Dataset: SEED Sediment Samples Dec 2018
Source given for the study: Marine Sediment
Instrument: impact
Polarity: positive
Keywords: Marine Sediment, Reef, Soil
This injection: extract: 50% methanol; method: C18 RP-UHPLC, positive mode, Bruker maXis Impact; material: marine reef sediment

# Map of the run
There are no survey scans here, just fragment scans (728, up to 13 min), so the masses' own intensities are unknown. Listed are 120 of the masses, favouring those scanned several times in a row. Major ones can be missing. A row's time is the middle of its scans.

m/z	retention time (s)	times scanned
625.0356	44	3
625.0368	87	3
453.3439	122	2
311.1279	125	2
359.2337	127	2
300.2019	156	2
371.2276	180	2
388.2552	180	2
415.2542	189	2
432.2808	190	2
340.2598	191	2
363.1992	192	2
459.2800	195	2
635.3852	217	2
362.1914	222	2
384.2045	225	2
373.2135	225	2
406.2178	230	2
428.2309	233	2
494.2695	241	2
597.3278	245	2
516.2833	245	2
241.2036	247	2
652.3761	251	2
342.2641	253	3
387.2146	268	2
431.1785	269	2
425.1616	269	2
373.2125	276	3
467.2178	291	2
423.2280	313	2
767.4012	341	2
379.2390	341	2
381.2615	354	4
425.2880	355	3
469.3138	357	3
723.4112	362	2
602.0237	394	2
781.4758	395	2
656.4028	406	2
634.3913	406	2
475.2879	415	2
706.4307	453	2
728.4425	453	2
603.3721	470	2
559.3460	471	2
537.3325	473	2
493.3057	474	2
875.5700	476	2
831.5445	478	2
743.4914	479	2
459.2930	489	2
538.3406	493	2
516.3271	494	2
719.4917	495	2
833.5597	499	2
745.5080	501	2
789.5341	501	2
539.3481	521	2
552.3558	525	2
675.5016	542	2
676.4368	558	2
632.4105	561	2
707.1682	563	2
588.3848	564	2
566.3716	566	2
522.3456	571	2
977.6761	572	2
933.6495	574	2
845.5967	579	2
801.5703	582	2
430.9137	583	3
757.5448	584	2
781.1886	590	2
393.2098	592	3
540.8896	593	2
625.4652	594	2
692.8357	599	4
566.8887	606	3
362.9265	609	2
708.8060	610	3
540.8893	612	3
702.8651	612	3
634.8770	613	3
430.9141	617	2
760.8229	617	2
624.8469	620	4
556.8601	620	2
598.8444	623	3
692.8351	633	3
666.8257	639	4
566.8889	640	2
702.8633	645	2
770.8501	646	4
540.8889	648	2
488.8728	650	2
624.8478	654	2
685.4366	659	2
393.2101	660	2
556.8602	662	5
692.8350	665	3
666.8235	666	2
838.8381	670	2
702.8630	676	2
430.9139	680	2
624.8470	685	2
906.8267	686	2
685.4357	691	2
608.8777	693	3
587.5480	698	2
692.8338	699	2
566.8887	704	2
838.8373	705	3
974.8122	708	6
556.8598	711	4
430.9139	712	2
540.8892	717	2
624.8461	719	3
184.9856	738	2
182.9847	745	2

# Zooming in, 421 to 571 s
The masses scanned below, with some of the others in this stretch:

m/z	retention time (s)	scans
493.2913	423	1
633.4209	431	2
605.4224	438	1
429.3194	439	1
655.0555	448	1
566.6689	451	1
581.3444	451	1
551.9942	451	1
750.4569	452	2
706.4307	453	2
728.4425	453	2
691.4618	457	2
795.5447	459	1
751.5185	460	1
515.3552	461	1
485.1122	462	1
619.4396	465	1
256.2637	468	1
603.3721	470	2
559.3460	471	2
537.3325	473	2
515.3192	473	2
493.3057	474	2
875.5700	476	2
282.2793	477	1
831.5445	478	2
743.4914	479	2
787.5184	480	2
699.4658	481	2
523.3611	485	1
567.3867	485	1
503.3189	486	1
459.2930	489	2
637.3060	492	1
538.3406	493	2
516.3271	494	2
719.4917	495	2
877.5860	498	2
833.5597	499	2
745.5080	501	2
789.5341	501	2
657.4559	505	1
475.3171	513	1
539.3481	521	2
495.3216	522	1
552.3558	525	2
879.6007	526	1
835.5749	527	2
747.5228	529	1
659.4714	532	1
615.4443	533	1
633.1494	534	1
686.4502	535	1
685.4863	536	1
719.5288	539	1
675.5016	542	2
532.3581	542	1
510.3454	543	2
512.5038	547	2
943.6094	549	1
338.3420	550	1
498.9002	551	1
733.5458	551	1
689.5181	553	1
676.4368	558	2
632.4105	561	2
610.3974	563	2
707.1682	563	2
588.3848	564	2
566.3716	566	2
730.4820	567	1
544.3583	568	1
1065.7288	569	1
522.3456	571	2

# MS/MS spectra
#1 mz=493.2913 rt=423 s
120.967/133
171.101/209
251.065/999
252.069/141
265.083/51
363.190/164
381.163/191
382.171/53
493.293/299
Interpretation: Ion C22H47NaO8P+, likely [M+Na]+ of C22H47O8P; structure open.
Fragment ions:
  171.101 C9H15O3+
  251.065 C7H17NaO6P+
  363.190 C15H33NaO6P+ (C7H14O2 lost)
  493.293 C22H47NaO8P+ precursor

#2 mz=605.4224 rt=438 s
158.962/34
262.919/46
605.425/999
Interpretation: Tentative composition C30H62NaO10+. This ion alone may not settle the call.

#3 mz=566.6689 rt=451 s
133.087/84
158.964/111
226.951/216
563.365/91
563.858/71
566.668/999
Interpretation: Reads as inorganic or metal-containing ion.

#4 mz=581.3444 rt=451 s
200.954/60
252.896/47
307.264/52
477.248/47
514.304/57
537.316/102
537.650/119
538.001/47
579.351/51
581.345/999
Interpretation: Tentative composition C33H50NaO7+. This scan alone may not settle the call.

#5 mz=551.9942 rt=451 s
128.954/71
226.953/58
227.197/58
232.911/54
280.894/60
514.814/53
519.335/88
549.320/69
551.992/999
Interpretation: Reads as inorganic or metal-containing ion.

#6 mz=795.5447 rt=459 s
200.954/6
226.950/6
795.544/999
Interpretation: Tentative composition C39H80NaO14+. This ion alone may not settle the call.

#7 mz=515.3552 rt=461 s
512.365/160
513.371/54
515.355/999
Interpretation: Tentative composition C26H52NaO8+.

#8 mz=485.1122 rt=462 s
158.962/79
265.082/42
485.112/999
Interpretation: Ion formula C23H21F3N2NaO3S+; adduct and structure open. This ion alone may not settle the call.

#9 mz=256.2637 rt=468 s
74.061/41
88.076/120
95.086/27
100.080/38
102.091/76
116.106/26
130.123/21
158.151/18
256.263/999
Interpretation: [M+H]+ of C16H33NO; probably Palmitamide, CCCCCCCCCCCCCCCC(N)=O or a near isomer.
Fragment ions:
  74.061 C3H8NO+ (C13H26 lost)
  88.076 C4H10NO+ (C12H24 lost)
  95.086 C7H11+
  102.091 C5H12NO+ (C11H22 lost)
  116.106 C6H14NO+ (C10H20 lost)
  130.123 C7H16NO+ (C9H18 lost)
  256.263 C16H34NO+ precursor

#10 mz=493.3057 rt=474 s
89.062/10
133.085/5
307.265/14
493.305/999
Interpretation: Tentative composition C30H41N2O4+. This scan alone may not settle the call.

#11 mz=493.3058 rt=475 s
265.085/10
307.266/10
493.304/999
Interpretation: Tentative composition C30H41N2O4+. This scan alone may not settle the call.
Fragment ions:
  265.085 C17H13O3+
  493.304 C30H41N2O4+ precursor

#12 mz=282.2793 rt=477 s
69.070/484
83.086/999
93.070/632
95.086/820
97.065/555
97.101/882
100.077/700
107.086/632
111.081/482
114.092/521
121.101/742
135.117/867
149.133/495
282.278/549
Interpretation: Tentatively the lipid FA 18:1 amide (C18H35NO, [M+H]+).
Fragment ions:
  69.070 C5H9+
  83.086 C6H11+ (C12H25NO lost)
  93.070 C7H9+
  95.086 C7H11+ (C11H25NO lost)
  97.065 C6H9O+ (C12H27N lost)
  97.101 C7H13+ (C11H23NO lost)
  100.077 C5H10NO+ (C13H26 lost)
  107.086 C8H11+
  111.081 C7H11O+ (C11H25N lost)
  114.092 C6H12NO+ (C12H24 lost)
  121.101 C9H13+
  135.117 C10H15+
  149.133 C11H17+
  282.278 C18H36NO+ precursor

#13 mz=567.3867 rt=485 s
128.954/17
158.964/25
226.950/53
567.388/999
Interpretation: Tentative composition C30H56NaO8+. This scan alone may not settle the call.

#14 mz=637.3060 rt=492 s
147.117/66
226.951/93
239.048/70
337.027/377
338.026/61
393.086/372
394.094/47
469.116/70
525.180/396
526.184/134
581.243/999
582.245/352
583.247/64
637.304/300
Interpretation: Tentative composition C33H51O8P2+.
Fragment ions:
  147.117 C11H15+
  393.086 C15H23O8P2+
  469.116 C21H27O8P2+ (C12H24 lost)
  525.180 C25H35O8P2+ (C8H16 lost)
  581.243 C29H43O8P2+ (C4H8 lost)
  637.304 C33H51O8P2+ precursor
Chance of each structure for C33H50O8P2 [M+H]+:
  CC(C)(C)c1ccc(OP2(=O)OCC3(CO2)COP(=O)(Oc2ccc(C(C)(C)C)cc2C(C)(C)C)OC3)c(C(C)(C)C)c1, p=0.47
  other, p=0.53

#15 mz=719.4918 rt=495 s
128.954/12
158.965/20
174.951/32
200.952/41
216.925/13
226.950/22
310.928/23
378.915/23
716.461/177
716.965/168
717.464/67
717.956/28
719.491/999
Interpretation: Tentative composition C36H72NaO12+. This ion alone may not settle the call.

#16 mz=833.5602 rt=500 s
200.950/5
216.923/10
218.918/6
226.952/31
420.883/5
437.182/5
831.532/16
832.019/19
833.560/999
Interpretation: Tentative composition C42H82NaO14+. This ion alone may not settle the call.

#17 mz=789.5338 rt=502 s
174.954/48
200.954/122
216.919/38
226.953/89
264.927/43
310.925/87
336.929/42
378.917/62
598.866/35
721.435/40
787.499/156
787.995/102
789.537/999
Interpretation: Tentative composition C40H78NaO13+. This ion alone may not settle the call.

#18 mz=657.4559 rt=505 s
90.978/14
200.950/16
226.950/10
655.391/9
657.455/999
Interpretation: Ion formula C34H66NaO10+; adduct and structure open. This ion alone may not settle the call.

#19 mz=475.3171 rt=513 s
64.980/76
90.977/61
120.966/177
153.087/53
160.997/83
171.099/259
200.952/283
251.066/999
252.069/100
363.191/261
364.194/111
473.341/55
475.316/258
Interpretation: Ion C23H49NaO6P+, likely [M+Na]+ of C23H49O6P; structure open.

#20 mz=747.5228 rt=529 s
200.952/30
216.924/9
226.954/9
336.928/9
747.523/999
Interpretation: Tentative composition C38H76NaO12+. This scan alone may not settle the call.
Chance of each structure for C38H76O12 [M+Na]+:
  CCCCCCCCCCCCCCCCCC(=O)OCCOCCOCCOCCOCCOCCOCCOCCOCCOCCO, p=0.26
  other, p=0.74

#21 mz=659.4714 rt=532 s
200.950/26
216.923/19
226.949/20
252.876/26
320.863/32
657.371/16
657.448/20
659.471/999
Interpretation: Tentative composition C34H68NaO10+. This ion alone may not settle the call.

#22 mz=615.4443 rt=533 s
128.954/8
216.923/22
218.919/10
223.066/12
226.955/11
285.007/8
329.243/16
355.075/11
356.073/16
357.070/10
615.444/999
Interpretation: Reads as siloxane background ion. This scan alone may not settle the call.

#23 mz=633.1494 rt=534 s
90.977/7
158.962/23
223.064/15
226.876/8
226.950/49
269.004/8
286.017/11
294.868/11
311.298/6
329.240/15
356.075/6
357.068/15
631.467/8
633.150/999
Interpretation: Tentative composition C33H31Cl2N4O3S+. This scan alone may not settle the call.

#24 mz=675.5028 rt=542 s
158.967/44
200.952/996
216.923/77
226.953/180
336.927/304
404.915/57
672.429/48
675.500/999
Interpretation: Reads as inorganic or metal-containing ion.

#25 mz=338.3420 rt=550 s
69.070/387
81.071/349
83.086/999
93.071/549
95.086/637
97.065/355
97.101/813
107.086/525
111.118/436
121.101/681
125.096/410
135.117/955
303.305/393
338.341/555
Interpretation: Ion C22H44NO+, likely [M+H]+ of C22H43NO; structure open.
Fragment ions:
  69.070 C5H9+
  83.086 C6H11+
  95.086 C7H11+
  97.065 C6H9O+
  97.101 C7H13+
  107.086 C8H11+
  121.101 C9H13+
  125.096 C8H13O+
  135.117 C10H15+
  303.305 C22H39+ (H2O + NH3 lost)
  338.341 C22H44NO+ precursor

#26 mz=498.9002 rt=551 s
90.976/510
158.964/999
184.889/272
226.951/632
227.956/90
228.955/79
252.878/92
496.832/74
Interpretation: Reads as salt cluster ion.

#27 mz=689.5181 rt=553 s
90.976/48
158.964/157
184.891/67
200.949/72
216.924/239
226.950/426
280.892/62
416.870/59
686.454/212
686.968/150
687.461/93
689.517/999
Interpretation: Reads as inorganic or metal-containing ion.

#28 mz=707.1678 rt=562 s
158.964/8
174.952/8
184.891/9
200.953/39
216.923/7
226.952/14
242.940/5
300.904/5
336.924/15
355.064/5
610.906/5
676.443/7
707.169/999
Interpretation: Reads as siloxane background ion. This scan alone may not settle the call.

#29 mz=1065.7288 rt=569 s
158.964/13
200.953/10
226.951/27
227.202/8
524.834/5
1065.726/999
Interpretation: Tentative composition C56H105O18+. This ion alone may not settle the call.

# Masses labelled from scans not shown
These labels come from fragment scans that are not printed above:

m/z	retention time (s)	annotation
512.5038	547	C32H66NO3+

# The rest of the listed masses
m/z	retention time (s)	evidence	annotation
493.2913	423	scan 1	probably C22H47O8P [M+Na]+
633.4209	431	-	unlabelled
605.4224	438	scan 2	tentatively C30H62NaO10+
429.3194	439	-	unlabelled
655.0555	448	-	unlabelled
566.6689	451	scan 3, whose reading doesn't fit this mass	unlabelled
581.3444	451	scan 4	tentatively C33H50NaO7+
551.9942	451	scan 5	probably an inorganic or metal-containing ion
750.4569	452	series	probably a PEG-type polymer or detergent, one of a series with steps of C2H4O
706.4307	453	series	probably a PEG-type polymer or detergent, one of a series with steps of C2H4O
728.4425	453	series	probably a PEG-type polymer or detergent, one of a series with steps of C2H4O
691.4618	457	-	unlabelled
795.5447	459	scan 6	tentatively C39H80NaO14+
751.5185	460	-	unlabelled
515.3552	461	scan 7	tentatively C26H52NaO8+
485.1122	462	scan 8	probably C23H21F3N2NaO3S+
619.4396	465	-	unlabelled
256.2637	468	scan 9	likely Palmitamide or an isomer, C16H33NO [M+H]+, usually a lab contaminant
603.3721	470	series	probably a PEG-type polymer or detergent, one of a series with steps of C2H4O
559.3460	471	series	probably a PEG-type polymer or detergent, one of a series with steps of C2H4O
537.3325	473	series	probably a PEG-type polymer or detergent, one of a series with steps of C2H4O
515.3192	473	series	probably a PEG-type polymer or detergent, one of a series with steps of C2H4O
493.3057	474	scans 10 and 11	tentatively C30H41N2O4+
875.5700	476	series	probably a PEG-type polymer or detergent, one of a series with steps of C2H4O
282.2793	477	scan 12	tentatively FA 18:1 amide, C18H35NO [M+H]+, usually a lab contaminant
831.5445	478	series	probably a PEG-type polymer or detergent, one of a series with steps of C2H4O
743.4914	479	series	probably a PEG-type polymer or detergent, one of a series with steps of C2H4O
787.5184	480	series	probably a PEG-type polymer or detergent, one of a series with steps of C2H4O
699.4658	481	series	probably a PEG-type polymer or detergent, one of a series with steps of C2H4O
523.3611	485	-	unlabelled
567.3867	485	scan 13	tentatively C30H56NaO8+
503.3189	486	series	probably a PEG-type polymer or detergent, one of a series with steps of C2H4O
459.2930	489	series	probably a PEG-type polymer or detergent, one of a series with steps of C2H4O
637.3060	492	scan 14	tentatively C33H51O8P2+
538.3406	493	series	probably a PEG-type polymer or detergent, one of a series with steps of C2H4O
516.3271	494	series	probably a PEG-type polymer or detergent, one of a series with steps of C2H4O
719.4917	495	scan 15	tentatively C36H72NaO12+
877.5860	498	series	probably a PEG-type polymer or detergent, one of a series with steps of C2H4O
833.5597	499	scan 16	tentatively C42H82NaO14+, in a PEG-type series, so probably a contaminant
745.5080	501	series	probably a PEG-type polymer or detergent, one of a series with steps of C2H4O
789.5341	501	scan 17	tentatively C40H78NaO13+, in a PEG-type series, so probably a contaminant
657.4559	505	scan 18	probably C34H66NaO10+, in a PEG-type series, so probably a contaminant
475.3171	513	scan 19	probably C23H49O6P [M+Na]+
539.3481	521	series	probably a PEG-type polymer or detergent, one of a series with steps of C2H4O
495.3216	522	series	probably a PEG-type polymer or detergent, one of a series with steps of C2H4O
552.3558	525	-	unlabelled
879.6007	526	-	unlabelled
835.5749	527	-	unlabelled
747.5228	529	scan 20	tentatively C38H76NaO12+
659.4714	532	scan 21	tentatively C34H68NaO10+
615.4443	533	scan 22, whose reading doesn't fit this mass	unlabelled
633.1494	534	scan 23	tentatively C33H31Cl2N4O3S+
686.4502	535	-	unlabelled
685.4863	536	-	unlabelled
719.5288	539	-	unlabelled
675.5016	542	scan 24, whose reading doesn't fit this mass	unlabelled
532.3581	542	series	probably a PEG-type polymer or detergent, one of a series with steps of C2H4O
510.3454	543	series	probably a PEG-type polymer or detergent, one of a series with steps of C2H4O
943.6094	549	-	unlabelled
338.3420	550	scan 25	probably C22H43NO [M+H]+
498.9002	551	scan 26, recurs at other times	probably a salt cluster ion (perhaps background, or a peak's tail)
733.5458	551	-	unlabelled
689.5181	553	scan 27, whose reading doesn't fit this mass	unlabelled
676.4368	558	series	probably a PEG-type polymer or detergent, one of a series with steps of C2H4O
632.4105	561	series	probably a PEG-type polymer or detergent, one of a series with steps of C2H4O
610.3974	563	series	probably a PEG-type polymer or detergent, one of a series with steps of C2H4O
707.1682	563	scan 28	probably a siloxane background ion
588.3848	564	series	probably a PEG-type polymer or detergent, one of a series with steps of C2H4O
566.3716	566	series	probably a PEG-type polymer or detergent, one of a series with steps of C2H4O
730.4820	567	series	probably a PEG-type polymer or detergent, one of a series with steps of C2H4O
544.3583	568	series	probably a PEG-type polymer or detergent, one of a series with steps of C2H4O
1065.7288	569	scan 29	tentatively C56H105O18+, in a PEG-type series, so probably a contaminant
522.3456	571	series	probably a PEG-type polymer or detergent, one of a series with steps of C2H4O